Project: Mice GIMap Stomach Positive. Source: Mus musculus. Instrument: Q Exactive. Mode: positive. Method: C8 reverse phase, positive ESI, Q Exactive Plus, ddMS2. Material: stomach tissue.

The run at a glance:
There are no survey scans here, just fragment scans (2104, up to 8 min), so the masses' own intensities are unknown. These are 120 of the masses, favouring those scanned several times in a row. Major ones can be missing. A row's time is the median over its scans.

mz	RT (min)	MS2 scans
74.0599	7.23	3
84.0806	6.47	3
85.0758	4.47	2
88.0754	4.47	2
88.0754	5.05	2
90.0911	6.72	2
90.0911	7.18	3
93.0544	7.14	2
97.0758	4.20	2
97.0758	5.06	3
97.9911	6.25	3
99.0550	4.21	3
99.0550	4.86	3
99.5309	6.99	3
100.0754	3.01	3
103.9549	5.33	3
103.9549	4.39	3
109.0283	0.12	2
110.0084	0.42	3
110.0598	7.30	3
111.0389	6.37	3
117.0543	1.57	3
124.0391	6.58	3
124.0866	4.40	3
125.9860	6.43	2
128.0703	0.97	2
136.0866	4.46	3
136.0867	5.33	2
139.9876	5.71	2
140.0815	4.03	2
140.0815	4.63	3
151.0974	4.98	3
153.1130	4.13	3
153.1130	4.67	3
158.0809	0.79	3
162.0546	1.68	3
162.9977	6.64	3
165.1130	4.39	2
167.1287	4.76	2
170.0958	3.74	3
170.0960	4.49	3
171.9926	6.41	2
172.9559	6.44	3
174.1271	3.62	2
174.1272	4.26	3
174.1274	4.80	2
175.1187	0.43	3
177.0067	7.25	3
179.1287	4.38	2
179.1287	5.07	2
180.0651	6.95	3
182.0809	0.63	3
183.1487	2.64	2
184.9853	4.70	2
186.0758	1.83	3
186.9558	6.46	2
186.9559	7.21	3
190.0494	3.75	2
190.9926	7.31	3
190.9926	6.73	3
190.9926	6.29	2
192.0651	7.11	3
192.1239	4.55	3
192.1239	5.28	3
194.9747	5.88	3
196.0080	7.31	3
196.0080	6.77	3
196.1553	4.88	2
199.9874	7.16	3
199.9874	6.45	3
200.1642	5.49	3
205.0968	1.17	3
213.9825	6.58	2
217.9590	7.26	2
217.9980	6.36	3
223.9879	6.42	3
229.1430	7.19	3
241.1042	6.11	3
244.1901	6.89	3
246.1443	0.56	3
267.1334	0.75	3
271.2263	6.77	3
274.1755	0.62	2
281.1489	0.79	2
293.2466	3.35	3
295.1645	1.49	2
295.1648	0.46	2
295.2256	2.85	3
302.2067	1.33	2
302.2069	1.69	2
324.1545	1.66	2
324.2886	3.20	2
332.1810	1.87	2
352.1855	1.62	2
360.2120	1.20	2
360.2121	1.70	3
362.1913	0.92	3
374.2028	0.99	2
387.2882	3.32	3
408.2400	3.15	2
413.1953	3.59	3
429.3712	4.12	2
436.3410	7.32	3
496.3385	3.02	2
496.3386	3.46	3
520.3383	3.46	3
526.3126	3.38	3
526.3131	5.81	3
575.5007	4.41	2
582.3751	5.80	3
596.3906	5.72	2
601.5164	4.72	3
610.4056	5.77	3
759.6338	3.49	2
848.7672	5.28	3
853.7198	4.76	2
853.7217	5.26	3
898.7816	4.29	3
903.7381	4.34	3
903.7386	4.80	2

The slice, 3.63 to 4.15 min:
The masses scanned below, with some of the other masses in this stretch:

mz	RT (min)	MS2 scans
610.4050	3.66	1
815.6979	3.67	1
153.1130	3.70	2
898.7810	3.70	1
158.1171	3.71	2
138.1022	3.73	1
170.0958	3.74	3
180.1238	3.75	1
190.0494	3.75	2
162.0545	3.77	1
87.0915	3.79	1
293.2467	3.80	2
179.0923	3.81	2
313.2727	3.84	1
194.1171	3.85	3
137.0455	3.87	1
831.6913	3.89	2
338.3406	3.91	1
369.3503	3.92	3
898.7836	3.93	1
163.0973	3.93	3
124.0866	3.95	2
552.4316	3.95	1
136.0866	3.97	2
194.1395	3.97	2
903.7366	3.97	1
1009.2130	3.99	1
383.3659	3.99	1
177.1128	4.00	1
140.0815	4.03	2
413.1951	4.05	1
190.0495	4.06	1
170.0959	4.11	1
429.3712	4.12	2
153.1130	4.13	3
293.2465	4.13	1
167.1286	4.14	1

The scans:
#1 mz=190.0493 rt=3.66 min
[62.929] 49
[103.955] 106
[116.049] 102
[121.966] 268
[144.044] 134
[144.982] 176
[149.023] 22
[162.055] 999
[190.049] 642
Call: Likely formula C10H7NO3 ([M+H]+, ion C10H8NO3+). This scan alone may not settle the call. Estimated probability 0.92.
Peak assignments: m/z 116.049 C8H6N+ loss of C2H2O3 | m/z 144.044 C9H6NO+ loss of CH2O2 | m/z 162.055 C9H8NO2+ loss of CO | m/z 190.049 precursor
Possible structures for C10H7NO3 [M+H]+ (probability): 8-hydroxy-2-quinolinecarboxylic acid, O=C(O)c1ccc2cccc(O)c2n1 (0.11) | Kynurenic acid, O=C(O)c1cc(=O)c2ccccc2[nH]1 (0.04) | not listed (0.85)

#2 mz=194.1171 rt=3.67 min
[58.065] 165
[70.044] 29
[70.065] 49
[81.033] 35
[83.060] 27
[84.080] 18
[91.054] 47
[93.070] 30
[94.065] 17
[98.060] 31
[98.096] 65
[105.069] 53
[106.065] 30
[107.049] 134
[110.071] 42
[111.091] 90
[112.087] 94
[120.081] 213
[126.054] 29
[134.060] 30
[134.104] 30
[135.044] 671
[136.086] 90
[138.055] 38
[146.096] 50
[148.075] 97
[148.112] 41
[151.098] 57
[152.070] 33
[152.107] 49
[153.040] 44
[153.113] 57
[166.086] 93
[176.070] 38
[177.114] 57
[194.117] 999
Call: Ion formula C11H16NO2+; adduct and structure open. Estimated probability 1.00.
Peak assignments: m/z 58.065 C3H8N+ | m/z 70.065 C4H8N+ | m/z 81.033 C5H5O+ | m/z 91.054 C7H7+ | m/z 93.070 C7H9+ | m/z 98.060 C5H8NO+ loss of C6H8O | m/z 98.096 C6H12N+ loss of C5H4O2 | m/z 105.069 C8H9+ loss of C3H7NO2 | m/z 106.065 C7H8N+ loss of C4H8O2 | m/z 107.049 C7H7O+ loss of C4H9NO | m/z 120.081 C8H10N+ loss of C3H6O2 | m/z 126.054 C6H8NO2+ loss of C5H8 | m/z 134.060 C8H8NO+ loss of C3H8O | m/z 135.044 C8H7O2+ loss of C3H9N | m/z 138.055 C7H8NO2+ loss of C4H8 | m/z 146.096 C10H12N+ loss of CH4O2 | m/z 148.075 C9H10NO+ loss of C2H6O | m/z 148.112 C10H14N+ loss of CH2O2 | m/z 152.070 C8H10NO2+ loss of C3H6 | m/z 152.107 C9H14NO+ loss of C2H2O | m/z 166.086 C9H12NO2+ loss of C2H4 | m/z 194.117 precursor

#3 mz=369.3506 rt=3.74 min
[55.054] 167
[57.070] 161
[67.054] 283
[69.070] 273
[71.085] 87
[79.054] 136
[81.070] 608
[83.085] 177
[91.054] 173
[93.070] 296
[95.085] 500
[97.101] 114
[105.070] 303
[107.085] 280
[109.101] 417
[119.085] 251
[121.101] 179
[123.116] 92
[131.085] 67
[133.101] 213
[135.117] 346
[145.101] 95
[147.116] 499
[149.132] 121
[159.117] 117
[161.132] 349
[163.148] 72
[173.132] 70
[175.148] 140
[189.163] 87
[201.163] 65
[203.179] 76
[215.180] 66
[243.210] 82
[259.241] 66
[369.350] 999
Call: Ion formula C27H45+; adduct and structure open. Estimated probability 1.00. Class: Steroids and steroid derivatives.
Peak assignments: m/z 55.054 C4H7+ | m/z 57.070 C4H9+ | m/z 67.054 C5H7+ | m/z 69.070 C5H9+ | m/z 71.085 C5H11+ | m/z 79.054 C6H7+ | m/z 81.070 C6H9+ | m/z 83.085 C6H11+ | m/z 91.054 C7H7+ | m/z 93.070 C7H9+ | m/z 95.085 C7H11+ | m/z 97.101 C7H13+ | m/z 105.070 C8H9+ | m/z 107.085 C8H11+ | m/z 109.101 C8H13+ | m/z 119.085 C9H11+ | m/z 121.101 C9H13+ | m/z 123.116 C9H15+ | m/z 131.085 C10H11+ | m/z 133.101 C10H13+ | m/z 135.117 C10H15+ | m/z 145.101 C11H13+ | m/z 147.116 C11H15+ | m/z 149.132 C11H17+ | m/z 159.117 C12H15+ | m/z 161.132 C12H17+ | m/z 163.148 C12H19+ | m/z 173.132 C13H17+ | m/z 175.148 C13H19+ | m/z 189.163 C14H21+ | m/z 201.163 C15H21+ | m/z 203.179 C15H23+ | m/z 215.180 C16H23+ | m/z 243.210 C18H27+ | m/z 259.241 C19H31+ | m/z 369.350 precursor

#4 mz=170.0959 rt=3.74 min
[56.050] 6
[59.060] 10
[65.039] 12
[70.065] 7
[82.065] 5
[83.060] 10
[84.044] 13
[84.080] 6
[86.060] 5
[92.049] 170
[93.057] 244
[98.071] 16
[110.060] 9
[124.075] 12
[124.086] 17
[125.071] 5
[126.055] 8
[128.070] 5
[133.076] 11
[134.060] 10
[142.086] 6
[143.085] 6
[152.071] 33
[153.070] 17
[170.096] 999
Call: Ion formula C12H12N+; adduct and structure open. Estimated probability 1.00. Class: Benzene and substituted derivatives.
Peak assignments: m/z 65.039 C5H5+ | m/z 92.049 C6H6N+ loss of C6H6 | m/z 93.057 C6H7N+• | m/z 153.070 C12H9+ loss of NH3 | m/z 170.096 precursor

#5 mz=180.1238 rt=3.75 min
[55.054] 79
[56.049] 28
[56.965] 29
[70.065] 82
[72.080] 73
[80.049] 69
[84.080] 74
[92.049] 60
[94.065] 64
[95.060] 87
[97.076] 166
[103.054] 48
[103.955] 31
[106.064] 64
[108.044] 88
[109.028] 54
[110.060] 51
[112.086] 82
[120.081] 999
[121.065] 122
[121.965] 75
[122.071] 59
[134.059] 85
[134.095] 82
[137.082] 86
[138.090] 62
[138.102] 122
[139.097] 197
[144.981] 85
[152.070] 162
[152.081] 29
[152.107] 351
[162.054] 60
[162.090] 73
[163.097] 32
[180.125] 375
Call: Ion formula C8H14N5+; adduct and structure open.

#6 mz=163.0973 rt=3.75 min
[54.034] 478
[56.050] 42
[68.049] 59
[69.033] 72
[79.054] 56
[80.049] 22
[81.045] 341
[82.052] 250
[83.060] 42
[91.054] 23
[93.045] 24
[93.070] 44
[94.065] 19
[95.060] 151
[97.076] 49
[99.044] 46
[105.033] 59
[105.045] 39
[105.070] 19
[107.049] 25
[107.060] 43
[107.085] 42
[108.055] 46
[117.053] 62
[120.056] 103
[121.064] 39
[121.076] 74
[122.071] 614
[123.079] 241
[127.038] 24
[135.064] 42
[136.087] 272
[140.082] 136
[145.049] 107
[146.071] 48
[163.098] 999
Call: Ion formula C8H11N4+; adduct and structure open. Estimated probability 1.00.
Peak assignments: m/z 54.034 C3H4N+ | m/z 56.050 C3H6N+ | m/z 68.049 C4H6N+ loss of C4H5N3 | m/z 79.054 C6H7+ loss of C2H4N4 | m/z 81.045 C4H5N2+ loss of C4H6N2 | m/z 83.060 C4H7N2+ loss of C4H4N2 | m/z 95.060 C5H7N2+ loss of C3H4N2 | m/z 97.076 C5H9N2+ loss of C3H2N2 | m/z 105.045 C6H5N2+ loss of C2H6N2 | m/z 107.060 C6H7N2+ loss of C2H4N2 | m/z 108.055 C5H6N3+ loss of C3H5N | m/z 120.056 C6H6N3+ loss of C2H5N | m/z 121.076 C7H9N2+ loss of CH2N2 | m/z 122.071 C6H8N3+ loss of C2H3N | m/z 123.079 C6H9N3+• | m/z 136.087 C7H10N3+ loss of HCN | m/z 146.071 C8H8N3+ loss of NH3 | m/z 163.098 precursor

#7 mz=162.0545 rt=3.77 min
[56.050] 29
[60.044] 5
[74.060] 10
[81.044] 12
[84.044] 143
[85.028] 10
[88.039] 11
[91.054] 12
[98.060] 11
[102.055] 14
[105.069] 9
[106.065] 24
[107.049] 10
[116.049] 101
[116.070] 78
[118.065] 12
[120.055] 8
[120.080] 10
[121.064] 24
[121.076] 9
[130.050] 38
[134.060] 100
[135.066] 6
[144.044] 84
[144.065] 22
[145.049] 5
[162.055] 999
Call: Likely formula C9H7NO2 ([M+H]+, ion C9H8NO2+).

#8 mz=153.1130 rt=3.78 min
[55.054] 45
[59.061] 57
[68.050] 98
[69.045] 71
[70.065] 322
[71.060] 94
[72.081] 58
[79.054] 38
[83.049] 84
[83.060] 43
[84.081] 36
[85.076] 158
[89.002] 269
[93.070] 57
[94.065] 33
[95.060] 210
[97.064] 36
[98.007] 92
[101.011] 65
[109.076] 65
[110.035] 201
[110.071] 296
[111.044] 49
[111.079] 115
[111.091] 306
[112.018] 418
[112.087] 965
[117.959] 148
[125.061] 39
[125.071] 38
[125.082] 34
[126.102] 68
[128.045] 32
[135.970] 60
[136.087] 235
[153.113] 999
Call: Ion formula C7H13N4+; adduct and structure open. Estimated probability 1.00.
Peak assignments: m/z 55.054 C4H7+ loss of C3H6N4 | m/z 59.061 C2H7N2+ loss of C5H6N2 | m/z 68.050 C4H6N+ loss of C3H7N3 | m/z 69.045 C3H5N2+ loss of C4H8N2 | m/z 70.065 C4H8N+ loss of C3H5N3 | m/z 71.060 C3H7N2+ loss of C4H6N2 | m/z 72.081 C4H10N+ loss of C3H3N3 | m/z 83.060 C4H7N2+ loss of C3H6N2 | m/z 85.076 C4H9N2+ loss of C3H4N2 | m/z 95.060 C5H7N2+ loss of C2H6N2 | m/z 109.076 C6H9N2+ loss of CH4N2 | m/z 110.071 C5H8N3+ loss of C2H5N | m/z 111.091 C6H11N2+ loss of CH2N2 | m/z 112.087 C5H10N3+ loss of C2H3N | m/z 126.102 C6H12N3+ loss of HCN | m/z 136.087 C7H10N3+ loss of NH3 | m/z 153.113 precursor

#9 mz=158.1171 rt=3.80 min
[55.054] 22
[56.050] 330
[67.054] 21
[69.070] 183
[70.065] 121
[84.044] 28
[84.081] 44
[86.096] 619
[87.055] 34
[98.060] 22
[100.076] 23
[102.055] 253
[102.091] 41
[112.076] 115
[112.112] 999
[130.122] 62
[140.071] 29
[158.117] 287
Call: Likely formula C8H15NO2 ([M+H]+, ion C8H16NO2+). Estimated probability 0.88. Class: Carboxylic acids and derivatives.
Peak assignments: m/z 56.050 C3H6N+ | m/z 69.070 C5H9+ loss of C3H7NO2 | m/z 70.065 C4H8N+ loss of C4H8O2 | m/z 84.081 C5H10N+ loss of C3H6O2 | m/z 86.096 C5H12N+ loss of C3H4O2 | m/z 102.055 C4H8NO2+ loss of C4H8 | m/z 102.091 C5H12NO+ loss of C3H4O | m/z 112.076 C6H10NO+ loss of C2H6O | m/z 112.112 C7H14N+ loss of CH2O2 | m/z 130.122 C7H16NO+ loss of CO | m/z 158.117 precursor
Possible structures for C8H15NO2 [M+H]+ (probability): 2-(ethenylamino)-4-methylpentanoic acid, C=CNC(CC(C)C)C(=O)O (0.13) | 2-methyl-4-(2-methylpropyl)-1,3-oxazolidin-5-one, CC(C)CC1NC(C)OC1=O (0.04) | not listed (0.83)

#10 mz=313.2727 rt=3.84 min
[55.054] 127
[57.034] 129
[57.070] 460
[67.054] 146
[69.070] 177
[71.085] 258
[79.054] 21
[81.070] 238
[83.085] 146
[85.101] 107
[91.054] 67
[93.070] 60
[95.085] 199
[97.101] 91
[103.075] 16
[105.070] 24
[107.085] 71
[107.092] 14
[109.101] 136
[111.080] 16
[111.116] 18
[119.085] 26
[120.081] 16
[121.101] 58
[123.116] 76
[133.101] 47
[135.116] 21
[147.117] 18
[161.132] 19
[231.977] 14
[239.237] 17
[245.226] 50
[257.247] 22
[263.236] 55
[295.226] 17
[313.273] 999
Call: Ion formula C19H37O3+; adduct and structure open. Estimated probability 1.00. Class: Glycerolipids.
Peak assignments: m/z 55.054 C4H7+ | m/z 57.034 C3H5O+ | m/z 57.070 C4H9+ | m/z 67.054 C5H7+ | m/z 69.070 C5H9+ | m/z 71.085 C5H11+ | m/z 79.054 C6H7+ | m/z 81.070 C6H9+ | m/z 83.085 C6H11+ | m/z 85.101 C6H13+ | m/z 91.054 C7H7+ | m/z 93.070 C7H9+ | m/z 95.085 C7H11+ | m/z 97.101 C7H13+ | m/z 105.070 C8H9+ | m/z 107.085 C8H11+ | m/z 109.101 C8H13+ | m/z 119.085 C9H11+ | m/z 121.101 C9H13+ | m/z 123.116 C9H15+ | m/z 133.101 C10H13+ | m/z 135.116 C10H15+ | m/z 161.132 C12H17+ | m/z 245.226 C18H29+ | m/z 257.247 C16H33O2+ loss of C3H4O | m/z 263.236 C18H31O+ | m/z 313.273 precursor

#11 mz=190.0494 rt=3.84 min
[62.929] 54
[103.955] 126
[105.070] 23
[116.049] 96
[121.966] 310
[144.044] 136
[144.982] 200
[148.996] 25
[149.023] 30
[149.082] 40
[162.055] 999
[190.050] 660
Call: Likely formula C10H7NO3 ([M+H]+, ion C10H8NO3+). Estimated probability 0.90.
Peak assignments: m/z 116.049 C8H6N+ loss of C2H2O3 | m/z 144.044 C9H6NO+ loss of CH2O2 | m/z 162.055 C9H8NO2+ loss of CO | m/z 190.050 precursor
Possible structures for C10H7NO3 [M+H]+ (probability): Kynurenic acid, O=C(O)c1cc(=O)c2ccccc2[nH]1 (0.33) | 8-hydroxy-2-quinolinecarboxylic acid, O=C(O)c1ccc2cccc(O)c2n1 (0.05) | (4-oxo-1H-quinolin-2-yl) formate, O=COc1cc(=O)c2ccccc2[nH]1 (0.05) | not listed (0.57)

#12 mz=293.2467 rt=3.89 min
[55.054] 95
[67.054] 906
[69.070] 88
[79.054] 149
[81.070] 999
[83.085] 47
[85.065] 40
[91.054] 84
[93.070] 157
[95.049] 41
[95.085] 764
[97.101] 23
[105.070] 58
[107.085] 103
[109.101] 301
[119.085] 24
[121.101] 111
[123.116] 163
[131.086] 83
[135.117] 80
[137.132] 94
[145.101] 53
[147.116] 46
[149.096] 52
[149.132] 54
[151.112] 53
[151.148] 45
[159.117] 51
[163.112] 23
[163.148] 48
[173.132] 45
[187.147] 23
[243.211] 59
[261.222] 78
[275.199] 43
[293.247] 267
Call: Ion formula C19H33O2+; adduct and structure open. Estimated probability 1.00. Class: Fatty Acyls.
Peak assignments: m/z 55.054 C4H7+ | m/z 67.054 C5H7+ | m/z 69.070 C5H9+ | m/z 79.054 C6H7+ | m/z 81.070 C6H9+ | m/z 83.085 C6H11+ | m/z 91.054 C7H7+ | m/z 93.070 C7H9+ | m/z 95.049 C6H7O+ | m/z 95.085 C7H11+ | m/z 105.070 C8H9+ | m/z 107.085 C8H11+ | m/z 109.101 C8H13+ | m/z 121.101 C9H13+ | m/z 123.116 C9H15+ | m/z 131.086 C10H11+ | m/z 135.117 C10H15+ | m/z 137.132 C10H17+ | m/z 145.101 C11H13+ | m/z 147.116 C11H15+ | m/z 149.096 C10H13O+ | m/z 149.132 C11H17+ | m/z 151.112 C10H15O+ | m/z 151.148 C11H19+ | m/z 159.117 C12H15+ | m/z 163.148 C12H19+ | m/z 243.211 C18H27+ | m/z 261.222 C18H29O+ loss of CH4O | m/z 293.247 precursor

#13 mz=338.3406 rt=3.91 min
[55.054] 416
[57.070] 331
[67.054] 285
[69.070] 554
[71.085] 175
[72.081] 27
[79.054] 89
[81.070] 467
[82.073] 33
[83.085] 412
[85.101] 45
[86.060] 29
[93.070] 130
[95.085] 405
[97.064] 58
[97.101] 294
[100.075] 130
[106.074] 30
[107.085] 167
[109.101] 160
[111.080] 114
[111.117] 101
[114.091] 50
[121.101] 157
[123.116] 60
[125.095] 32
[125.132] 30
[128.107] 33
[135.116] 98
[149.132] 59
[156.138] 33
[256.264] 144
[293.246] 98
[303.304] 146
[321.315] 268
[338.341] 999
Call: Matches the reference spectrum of FA 22:1 amide: C22H43NO, ion [M+H]+. Double-bond position and branching are not determined. Compound class: fatty acid amide.
Peak assignments: m/z 55.054 C4H7+ | m/z 57.070 C4H9+ | m/z 67.054 C5H7+ | m/z 69.070 C5H9+ | m/z 71.085 C5H11+ | m/z 79.054 C6H7+ | m/z 81.070 C6H9+ | m/z 83.085 C6H11+ | m/z 85.101 C6H13+ | m/z 86.060 C4H8NO+ | m/z 93.070 C7H9+ | m/z 95.085 C7H11+ | m/z 97.064 C6H9O+ | m/z 97.101 C7H13+ | m/z 100.075 C5H10NO+ | m/z 107.085 C8H11+ | m/z 109.101 C8H13+ | m/z 111.080 C7H11O+ | m/z 111.117 C8H15+ | m/z 114.091 C6H12NO+ | m/z 121.101 C9H13+ | m/z 123.116 C9H15+ | m/z 125.095 C8H13O+ | m/z 125.132 C9H17+ | m/z 128.107 C7H14NO+ | m/z 135.116 C10H15+ | m/z 149.132 C11H17+ | m/z 156.138 C9H18NO+ | m/z 303.304 C22H39+ loss of H2O + NH3 | m/z 321.315 C22H41O+ loss of NH3 | m/z 338.341 precursor

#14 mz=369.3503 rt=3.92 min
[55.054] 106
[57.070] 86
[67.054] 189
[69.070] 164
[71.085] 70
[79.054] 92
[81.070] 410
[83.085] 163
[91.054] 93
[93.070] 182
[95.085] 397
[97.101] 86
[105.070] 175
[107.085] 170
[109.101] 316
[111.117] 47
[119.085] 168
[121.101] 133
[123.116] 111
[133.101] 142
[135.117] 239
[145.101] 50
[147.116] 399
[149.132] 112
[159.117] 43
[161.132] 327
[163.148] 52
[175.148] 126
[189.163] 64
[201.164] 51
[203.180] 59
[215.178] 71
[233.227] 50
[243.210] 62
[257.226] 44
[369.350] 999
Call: Ion formula C27H45+; adduct and structure open. Estimated probability 1.00. Class: Steroids and steroid derivatives.
Peak assignments: m/z 55.054 C4H7+ | m/z 57.070 C4H9+ | m/z 67.054 C5H7+ | m/z 69.070 C5H9+ | m/z 71.085 C5H11+ | m/z 79.054 C6H7+ | m/z 81.070 C6H9+ | m/z 83.085 C6H11+ | m/z 91.054 C7H7+ | m/z 93.070 C7H9+ | m/z 95.085 C7H11+ | m/z 97.101 C7H13+ | m/z 105.070 C8H9+ | m/z 107.085 C8H11+ | m/z 109.101 C8H13+ | m/z 111.117 C8H15+ | m/z 119.085 C9H11+ | m/z 121.101 C9H13+ | m/z 123.116 C9H15+ | m/z 133.101 C10H13+ | m/z 135.117 C10H15+ | m/z 145.101 C11H13+ | m/z 147.116 C11H15+ | m/z 149.132 C11H17+ | m/z 159.117 C12H15+ | m/z 161.132 C12H17+ | m/z 163.148 C12H19+ | m/z 175.148 C13H19+ | m/z 189.163 C14H21+ | m/z 201.164 C15H21+ | m/z 215.178 C16H23+ | m/z 243.210 C18H27+ | m/z 257.226 C19H29+ | m/z 369.350 precursor

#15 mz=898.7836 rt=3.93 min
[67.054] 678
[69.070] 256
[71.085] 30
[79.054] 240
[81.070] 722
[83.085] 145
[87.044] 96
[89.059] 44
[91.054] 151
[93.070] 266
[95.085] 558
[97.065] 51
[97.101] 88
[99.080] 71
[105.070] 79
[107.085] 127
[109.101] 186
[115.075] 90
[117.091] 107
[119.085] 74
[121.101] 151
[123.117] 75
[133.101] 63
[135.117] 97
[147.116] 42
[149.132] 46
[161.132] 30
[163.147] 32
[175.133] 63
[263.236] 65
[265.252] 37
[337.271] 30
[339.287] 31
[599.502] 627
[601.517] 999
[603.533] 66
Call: Level 3: TG 54:5 | C57H100O6 | [M+NH4]+.
Peak assignments: m/z 67.054 C5H7+ | m/z 69.070 C5H9+ | m/z 79.054 C6H7+ | m/z 81.070 C6H9+ | m/z 83.085 C6H11+ | m/z 87.044 C4H7O2+ | m/z 91.054 C7H7+ | m/z 93.070 C7H9+ | m/z 95.085 C7H11+ | m/z 97.065 C6H9O+ | m/z 97.101 C7H13+ | m/z 99.080 C6H11O+ | m/z 105.070 C8H9+ | m/z 107.085 C8H11+ | m/z 109.101 C8H13+ | m/z 115.075 C6H11O2+ | m/z 117.091 C6H13O2+ | m/z 119.085 C9H11+ | m/z 121.101 C9H13+ | m/z 123.117 C9H15+ | m/z 133.101 C10H13+ | m/z 135.117 C10H15+ | m/z 147.116 C11H15+ | m/z 149.132 C11H17+ | m/z 175.133 C9H19O3+ | m/z 263.236 C18H31O+ | m/z 599.502 C39H67O4+ | m/z 601.517 C39H69O4+ | m/z 603.533 C39H71O4+

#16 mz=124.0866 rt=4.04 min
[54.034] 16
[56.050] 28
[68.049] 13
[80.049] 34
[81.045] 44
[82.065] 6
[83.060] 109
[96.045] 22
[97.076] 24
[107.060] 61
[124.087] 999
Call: Ion formula C6H10N3+; adduct and structure open. Estimated probability 1.00.
Peak assignments: m/z 54.034 C3H4N+ loss of C3H6N2 | m/z 56.050 C3H6N+ loss of C3H4N2 | m/z 68.049 C4H6N+ loss of C2H4N2 | m/z 80.049 C5H6N+ loss of CH4N2 | m/z 81.045 C4H5N2+ loss of C2H5N | m/z 82.065 C5H8N+ loss of CH2N2 | m/z 83.060 C4H7N2+ loss of C2H3N | m/z 97.076 C5H9N2+ loss of HCN | m/z 107.060 C6H7N2+ loss of NH3 | m/z 124.087 precursor

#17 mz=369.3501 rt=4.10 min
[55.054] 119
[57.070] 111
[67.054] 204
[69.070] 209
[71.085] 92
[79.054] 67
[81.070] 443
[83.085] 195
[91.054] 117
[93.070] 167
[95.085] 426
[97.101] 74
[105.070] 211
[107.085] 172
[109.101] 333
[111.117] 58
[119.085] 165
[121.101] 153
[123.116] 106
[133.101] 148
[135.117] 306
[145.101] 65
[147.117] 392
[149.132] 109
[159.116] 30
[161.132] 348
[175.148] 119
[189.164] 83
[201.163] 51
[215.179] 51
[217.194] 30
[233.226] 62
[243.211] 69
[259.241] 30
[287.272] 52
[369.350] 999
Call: Ion formula C27H45+; adduct and structure open. Estimated probability 1.00. Class: Steroids and steroid derivatives.
Peak assignments: m/z 55.054 C4H7+ | m/z 57.070 C4H9+ | m/z 67.054 C5H7+ | m/z 69.070 C5H9+ | m/z 71.085 C5H11+ | m/z 79.054 C6H7+ | m/z 81.070 C6H9+ | m/z 83.085 C6H11+ | m/z 91.054 C7H7+ | m/z 93.070 C7H9+ | m/z 95.085 C7H11+ | m/z 97.101 C7H13+ | m/z 105.070 C8H9+ | m/z 107.085 C8H11+ | m/z 109.101 C8H13+ | m/z 111.117 C8H15+ | m/z 119.085 C9H11+ | m/z 121.101 C9H13+ | m/z 123.116 C9H15+ | m/z 133.101 C10H13+ | m/z 135.117 C10H15+ | m/z 145.101 C11H13+ | m/z 147.117 C11H15+ | m/z 149.132 C11H17+ | m/z 159.116 C12H15+ | m/z 161.132 C12H17+ | m/z 175.148 C13H19+ | m/z 189.164 C14H21+ | m/z 201.163 C15H21+ | m/z 215.179 C16H23+ | m/z 217.194 C16H25+ | m/z 233.226 C17H29+ | m/z 243.211 C18H27+ | m/z 259.241 C19H31+ | m/z 287.272 C21H35+ loss of C6H10 | m/z 369.350 precursor

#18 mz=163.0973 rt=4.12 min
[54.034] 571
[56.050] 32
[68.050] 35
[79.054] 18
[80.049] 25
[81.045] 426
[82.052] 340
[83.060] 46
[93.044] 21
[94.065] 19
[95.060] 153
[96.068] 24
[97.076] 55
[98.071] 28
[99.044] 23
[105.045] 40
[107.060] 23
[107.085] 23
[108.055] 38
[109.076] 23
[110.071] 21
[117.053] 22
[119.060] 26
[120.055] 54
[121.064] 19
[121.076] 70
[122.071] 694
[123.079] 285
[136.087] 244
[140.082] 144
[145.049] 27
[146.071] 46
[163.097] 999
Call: Ion formula C8H11N4+; adduct and structure open. Estimated probability 1.00.
Peak assignments: m/z 54.034 C3H4N+ | m/z 56.050 C3H6N+ | m/z 68.050 C4H6N+ loss of C4H5N3 | m/z 81.045 C4H5N2+ loss of C4H6N2 | m/z 83.060 C4H7N2+ loss of C4H4N2 | m/z 95.060 C5H7N2+ loss of C3H4N2 | m/z 97.076 C5H9N2+ loss of C3H2N2 | m/z 105.045 C6H5N2+ loss of C2H6N2 | m/z 108.055 C5H6N3+ loss of C3H5N | m/z 120.055 C6H6N3+ loss of C2H5N | m/z 121.076 C7H9N2+ loss of CH2N2 | m/z 122.071 C6H8N3+ loss of C2H3N | m/z 123.079 C6H9N3+• | m/z 136.087 C7H10N3+ loss of HCN | m/z 146.071 C8H8N3+ loss of NH3 | m/z 163.097 precursor

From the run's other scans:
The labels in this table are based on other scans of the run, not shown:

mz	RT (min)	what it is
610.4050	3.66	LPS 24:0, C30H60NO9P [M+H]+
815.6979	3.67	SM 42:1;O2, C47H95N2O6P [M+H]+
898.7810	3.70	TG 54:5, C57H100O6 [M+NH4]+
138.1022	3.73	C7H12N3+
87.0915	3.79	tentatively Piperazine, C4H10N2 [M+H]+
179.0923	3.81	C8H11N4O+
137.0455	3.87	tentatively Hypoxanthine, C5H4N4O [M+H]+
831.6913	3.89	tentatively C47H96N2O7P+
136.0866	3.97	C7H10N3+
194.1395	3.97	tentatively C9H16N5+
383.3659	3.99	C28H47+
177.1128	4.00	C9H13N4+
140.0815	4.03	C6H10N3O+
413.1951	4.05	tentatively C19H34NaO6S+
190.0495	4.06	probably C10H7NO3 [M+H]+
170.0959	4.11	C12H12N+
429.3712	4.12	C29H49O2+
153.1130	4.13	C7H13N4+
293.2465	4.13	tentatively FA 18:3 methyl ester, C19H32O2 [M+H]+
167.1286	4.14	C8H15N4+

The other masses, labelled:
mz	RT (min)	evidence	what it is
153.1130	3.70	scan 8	C7H13N4+
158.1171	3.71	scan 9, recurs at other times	probably C8H15NO2 [M+H]+ (perhaps background, or a peak's tail)
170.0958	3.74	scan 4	C12H12N+
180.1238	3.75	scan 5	probably C8H14N5+
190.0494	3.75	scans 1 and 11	probably C10H7NO3 [M+H]+
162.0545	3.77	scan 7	probably C9H7NO2 [M+H]+
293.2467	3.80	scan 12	C19H33O2+
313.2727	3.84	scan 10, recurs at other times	C19H37O3+ (perhaps background, or a peak's tail)
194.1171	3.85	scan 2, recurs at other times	C11H16NO2+ (perhaps background, or a peak's tail)
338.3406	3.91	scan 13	putatively FA 22:1 amide, C22H43NO [M+H]+, usually a lab contaminant
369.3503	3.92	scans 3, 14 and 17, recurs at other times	C27H45+ (perhaps background, or a peak's tail)
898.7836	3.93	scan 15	TG 54:5, C57H100O6 [M+NH4]+
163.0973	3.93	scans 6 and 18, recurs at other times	C8H11N4+ (perhaps background, or a peak's tail)
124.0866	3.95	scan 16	C6H10N3+
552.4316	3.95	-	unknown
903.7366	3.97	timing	probably [M+Na]+ of the molecule that gives 898.7836 (TG 54:5)
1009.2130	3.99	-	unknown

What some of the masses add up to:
- At 3.93 min, 2 masses probably come from one molecule, TG 54:5 (C57H100O6): 898.7836 [M+NH4]+ and 903.7366 [M+Na]+.